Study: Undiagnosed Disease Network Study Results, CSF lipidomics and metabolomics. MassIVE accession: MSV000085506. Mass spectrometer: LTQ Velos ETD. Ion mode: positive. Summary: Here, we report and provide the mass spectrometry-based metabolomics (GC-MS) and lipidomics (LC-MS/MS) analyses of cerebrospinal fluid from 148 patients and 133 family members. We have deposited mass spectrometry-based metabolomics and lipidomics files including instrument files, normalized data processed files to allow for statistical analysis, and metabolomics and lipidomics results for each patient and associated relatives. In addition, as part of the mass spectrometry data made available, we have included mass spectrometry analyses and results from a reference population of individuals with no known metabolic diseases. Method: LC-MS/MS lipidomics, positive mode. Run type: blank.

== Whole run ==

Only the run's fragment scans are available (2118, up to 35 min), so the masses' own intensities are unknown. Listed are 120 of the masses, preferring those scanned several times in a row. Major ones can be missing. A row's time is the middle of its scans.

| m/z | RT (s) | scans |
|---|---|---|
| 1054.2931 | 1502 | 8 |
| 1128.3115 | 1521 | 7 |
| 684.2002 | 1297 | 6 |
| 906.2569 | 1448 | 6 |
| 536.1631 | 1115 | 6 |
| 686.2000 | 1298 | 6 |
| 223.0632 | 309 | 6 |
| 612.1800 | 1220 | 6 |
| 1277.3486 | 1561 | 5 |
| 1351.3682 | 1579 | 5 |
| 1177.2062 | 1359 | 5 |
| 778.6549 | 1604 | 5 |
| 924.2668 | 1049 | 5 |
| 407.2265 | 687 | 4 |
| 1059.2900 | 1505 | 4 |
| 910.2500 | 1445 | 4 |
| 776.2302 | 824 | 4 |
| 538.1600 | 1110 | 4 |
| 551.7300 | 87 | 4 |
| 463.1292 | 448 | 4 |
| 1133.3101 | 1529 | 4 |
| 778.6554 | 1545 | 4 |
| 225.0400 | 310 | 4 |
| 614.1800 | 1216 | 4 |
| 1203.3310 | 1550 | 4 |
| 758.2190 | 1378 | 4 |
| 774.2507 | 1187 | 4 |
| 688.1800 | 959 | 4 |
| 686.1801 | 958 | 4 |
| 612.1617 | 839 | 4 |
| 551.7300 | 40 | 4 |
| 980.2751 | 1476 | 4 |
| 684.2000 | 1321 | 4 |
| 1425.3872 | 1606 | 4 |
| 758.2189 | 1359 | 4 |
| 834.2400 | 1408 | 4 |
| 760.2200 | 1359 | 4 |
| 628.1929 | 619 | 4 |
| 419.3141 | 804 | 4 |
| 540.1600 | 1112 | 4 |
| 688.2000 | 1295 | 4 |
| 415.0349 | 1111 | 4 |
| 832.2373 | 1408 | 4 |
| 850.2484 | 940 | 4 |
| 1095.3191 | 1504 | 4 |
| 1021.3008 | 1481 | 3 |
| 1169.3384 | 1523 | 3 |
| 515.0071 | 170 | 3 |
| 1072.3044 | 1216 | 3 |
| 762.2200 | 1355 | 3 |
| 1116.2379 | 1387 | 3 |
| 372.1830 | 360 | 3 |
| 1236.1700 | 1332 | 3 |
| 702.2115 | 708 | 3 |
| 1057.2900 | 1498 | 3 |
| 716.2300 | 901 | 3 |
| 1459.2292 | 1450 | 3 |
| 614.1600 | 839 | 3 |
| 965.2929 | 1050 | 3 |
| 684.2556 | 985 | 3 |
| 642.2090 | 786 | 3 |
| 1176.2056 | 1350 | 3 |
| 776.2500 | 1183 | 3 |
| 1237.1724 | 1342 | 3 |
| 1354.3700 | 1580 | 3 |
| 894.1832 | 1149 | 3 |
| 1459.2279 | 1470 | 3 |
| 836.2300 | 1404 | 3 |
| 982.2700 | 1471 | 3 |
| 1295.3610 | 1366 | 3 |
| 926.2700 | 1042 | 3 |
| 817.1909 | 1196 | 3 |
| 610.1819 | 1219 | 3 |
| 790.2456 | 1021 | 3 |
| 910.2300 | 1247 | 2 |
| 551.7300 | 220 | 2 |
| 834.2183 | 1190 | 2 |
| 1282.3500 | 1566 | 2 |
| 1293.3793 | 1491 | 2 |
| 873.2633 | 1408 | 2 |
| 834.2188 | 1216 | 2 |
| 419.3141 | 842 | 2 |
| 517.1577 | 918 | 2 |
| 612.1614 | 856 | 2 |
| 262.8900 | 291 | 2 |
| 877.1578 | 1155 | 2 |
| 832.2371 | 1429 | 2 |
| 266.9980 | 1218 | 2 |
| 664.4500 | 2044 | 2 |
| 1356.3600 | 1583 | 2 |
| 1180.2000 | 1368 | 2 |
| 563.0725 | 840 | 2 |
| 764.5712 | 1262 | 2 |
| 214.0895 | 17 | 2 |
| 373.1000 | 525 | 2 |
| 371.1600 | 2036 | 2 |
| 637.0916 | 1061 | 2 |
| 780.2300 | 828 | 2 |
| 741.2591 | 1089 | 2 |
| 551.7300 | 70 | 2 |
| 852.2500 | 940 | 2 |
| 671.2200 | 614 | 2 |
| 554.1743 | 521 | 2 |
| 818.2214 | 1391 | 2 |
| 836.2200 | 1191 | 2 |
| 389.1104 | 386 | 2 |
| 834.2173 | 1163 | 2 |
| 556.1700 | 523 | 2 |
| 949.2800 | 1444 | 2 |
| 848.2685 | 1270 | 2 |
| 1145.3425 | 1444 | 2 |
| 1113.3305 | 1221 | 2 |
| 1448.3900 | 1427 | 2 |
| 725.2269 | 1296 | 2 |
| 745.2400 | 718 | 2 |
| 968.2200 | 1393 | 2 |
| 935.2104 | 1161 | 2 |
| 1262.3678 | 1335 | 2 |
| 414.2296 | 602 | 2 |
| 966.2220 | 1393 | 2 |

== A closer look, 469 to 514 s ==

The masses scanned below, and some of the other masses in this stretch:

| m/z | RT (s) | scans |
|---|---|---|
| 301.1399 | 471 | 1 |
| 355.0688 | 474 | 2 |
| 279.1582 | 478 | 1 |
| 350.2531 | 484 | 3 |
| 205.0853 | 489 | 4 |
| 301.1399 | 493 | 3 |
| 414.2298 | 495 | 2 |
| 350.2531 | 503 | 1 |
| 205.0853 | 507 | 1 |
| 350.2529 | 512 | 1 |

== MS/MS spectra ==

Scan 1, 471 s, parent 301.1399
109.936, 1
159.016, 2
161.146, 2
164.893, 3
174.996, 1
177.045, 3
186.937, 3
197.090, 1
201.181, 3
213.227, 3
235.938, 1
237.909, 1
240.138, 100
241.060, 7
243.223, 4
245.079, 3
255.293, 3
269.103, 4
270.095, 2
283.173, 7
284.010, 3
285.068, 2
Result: Tentative composition C16H22NaO4+. This scan alone may not settle the call.

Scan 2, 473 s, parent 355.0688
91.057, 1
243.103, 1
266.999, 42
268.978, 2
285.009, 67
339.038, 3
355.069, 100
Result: Reads as siloxane background ion.

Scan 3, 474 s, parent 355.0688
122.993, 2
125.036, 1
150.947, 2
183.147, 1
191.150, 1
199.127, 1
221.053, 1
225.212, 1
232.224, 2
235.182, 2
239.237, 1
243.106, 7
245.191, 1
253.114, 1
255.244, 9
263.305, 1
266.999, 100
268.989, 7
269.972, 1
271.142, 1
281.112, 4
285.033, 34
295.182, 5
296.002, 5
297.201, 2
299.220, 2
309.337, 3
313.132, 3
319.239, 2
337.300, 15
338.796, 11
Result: Reads as siloxane background ion. This scan alone may not settle the call.

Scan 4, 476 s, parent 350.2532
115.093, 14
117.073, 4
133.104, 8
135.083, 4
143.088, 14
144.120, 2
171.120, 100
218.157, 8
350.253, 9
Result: Tentative formulas, best first: C21H36NOS+, score 0.46. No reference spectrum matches.

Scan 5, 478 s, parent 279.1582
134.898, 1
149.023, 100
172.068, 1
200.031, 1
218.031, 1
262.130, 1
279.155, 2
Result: Likely formula C16H22O4 ([M+H]+, ion C16H23O4+). Class: Benzene and substituted derivatives.
Assigned peaks:
- 149.023: C8H5O3+
Structure candidates for C16H22O4 [M+H]+, most likely first:
- 0.23 Dibutyl phthalate, CCCCOC(=O)c1ccccc1C(=O)OCCCC
- 0.05 Diisobutyl phthalate, CC(C)COC(=O)c1ccccc1C(=O)OCC(C)C
- 0.05 Octyl hydrogen phthalate, CCCCCCCCOC(=O)c1ccccc1C(=O)O
- 0.67 other

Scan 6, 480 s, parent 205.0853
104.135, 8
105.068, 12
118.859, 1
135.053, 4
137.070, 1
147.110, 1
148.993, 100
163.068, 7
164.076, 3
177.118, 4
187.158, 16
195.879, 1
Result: Tentative composition C12H13O3+. This scan alone may not settle the call. Some main peaks are unassigned, so the spectrum may be mixed.

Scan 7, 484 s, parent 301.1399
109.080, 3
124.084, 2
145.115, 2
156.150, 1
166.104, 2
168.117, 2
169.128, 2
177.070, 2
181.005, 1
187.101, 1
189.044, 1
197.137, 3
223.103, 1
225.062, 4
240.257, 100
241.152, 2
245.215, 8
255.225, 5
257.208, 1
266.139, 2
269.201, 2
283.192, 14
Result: Ion formula C16H22NaO4+; adduct and structure open. Another ion of the same compound would help confirm this.

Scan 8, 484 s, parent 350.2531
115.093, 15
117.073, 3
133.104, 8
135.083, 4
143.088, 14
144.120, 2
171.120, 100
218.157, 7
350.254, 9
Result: Tentative formulas, best first: C21H36NOS+, score 0.55. If right, neutral C21H35NOS, [M+H]+. Under C21H36NOS+: fragments: 218.157 C11H24NOS+, 171.120 C10H19S+, 143.088 C8H15S+, 133.104 C7H17S+. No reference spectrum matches.

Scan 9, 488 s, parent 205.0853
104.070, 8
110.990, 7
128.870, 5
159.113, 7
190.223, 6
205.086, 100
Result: Tentative composition C12H13O3+. This scan alone may not settle the call.

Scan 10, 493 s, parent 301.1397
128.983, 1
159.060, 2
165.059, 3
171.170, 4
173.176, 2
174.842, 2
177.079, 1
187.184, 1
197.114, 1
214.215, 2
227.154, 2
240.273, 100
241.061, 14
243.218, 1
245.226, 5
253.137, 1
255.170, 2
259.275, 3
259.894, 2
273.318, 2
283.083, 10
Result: Tentative composition C16H22NaO4+. Another ion of the same compound would help confirm this.

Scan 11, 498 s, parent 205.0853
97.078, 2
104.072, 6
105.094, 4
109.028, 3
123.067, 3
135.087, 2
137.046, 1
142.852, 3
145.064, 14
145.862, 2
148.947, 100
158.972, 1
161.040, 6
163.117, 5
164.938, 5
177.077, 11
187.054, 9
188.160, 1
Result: Tentative composition C12H13O3+. This scan alone may not settle the call. Some main peaks are unassigned, so the spectrum may be mixed.

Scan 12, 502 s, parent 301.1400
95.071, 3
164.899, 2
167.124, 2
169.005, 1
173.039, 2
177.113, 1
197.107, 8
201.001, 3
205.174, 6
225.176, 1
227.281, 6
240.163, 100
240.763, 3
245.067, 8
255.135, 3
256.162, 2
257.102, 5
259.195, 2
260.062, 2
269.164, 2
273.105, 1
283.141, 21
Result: Ion formula C16H22NaO4+; adduct and structure open. Another ion of the same compound would help confirm this.

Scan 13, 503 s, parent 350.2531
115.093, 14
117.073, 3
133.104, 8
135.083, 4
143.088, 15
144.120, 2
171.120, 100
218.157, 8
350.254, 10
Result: Tentative formulas, best first: C21H36NOS+, score 0.55. If right, neutral C21H35NOS, [M+H]+. Under C21H36NOS+: assigned ions: 218.157 C11H24NOS+, 171.120 C10H19S+, 143.088 C8H15S+, 135.083 C6H15OS+, 133.104 C7H17S+. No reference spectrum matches.

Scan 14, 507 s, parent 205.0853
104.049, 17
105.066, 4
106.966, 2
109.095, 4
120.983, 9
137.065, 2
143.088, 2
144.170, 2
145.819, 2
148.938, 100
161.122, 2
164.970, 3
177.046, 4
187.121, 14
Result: Tentative composition C12H13O3+. This scan alone may not settle the call. Some main peaks are unassigned, so the spectrum may be mixed.

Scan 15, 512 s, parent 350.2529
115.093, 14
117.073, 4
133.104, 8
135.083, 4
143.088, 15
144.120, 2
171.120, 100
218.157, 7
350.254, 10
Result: Tentative formulas, best first: C21H36NOS+, score 0.62. If right, neutral C21H35NOS, [M+H]+. Under C21H36NOS+: fragments: 218.157 C11H24NOS+, 171.120 C10H19S+, 143.088 C8H15S+, 135.083 C6H15OS+, 133.104 C7H17S+. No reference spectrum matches.

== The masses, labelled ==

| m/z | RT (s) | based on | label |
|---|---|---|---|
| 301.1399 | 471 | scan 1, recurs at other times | tentatively C16H22NaO4+ (perhaps background, or a peak's tail) |
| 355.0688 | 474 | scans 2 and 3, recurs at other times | probably a siloxane background ion (perhaps background, or a peak's tail) |
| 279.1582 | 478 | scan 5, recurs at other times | probably C16H22O4 [M+H]+ (perhaps background, or a peak's tail) |
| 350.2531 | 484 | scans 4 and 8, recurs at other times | unassigned (perhaps background, or a peak's tail) |
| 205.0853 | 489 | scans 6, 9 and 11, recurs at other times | tentatively C12H13O3+ (the spectrum may be mixed) (perhaps background, or a peak's tail) |
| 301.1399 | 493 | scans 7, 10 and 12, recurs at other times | probably C16H22NaO4+ (perhaps background, or a peak's tail) |
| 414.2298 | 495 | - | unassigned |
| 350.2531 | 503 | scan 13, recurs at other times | unassigned (perhaps background, or a peak's tail) |
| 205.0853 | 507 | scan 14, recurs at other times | tentatively C12H13O3+ (the spectrum may be mixed) (perhaps background, or a peak's tail) |
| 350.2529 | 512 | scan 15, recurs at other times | unassigned (perhaps background, or a peak's tail) |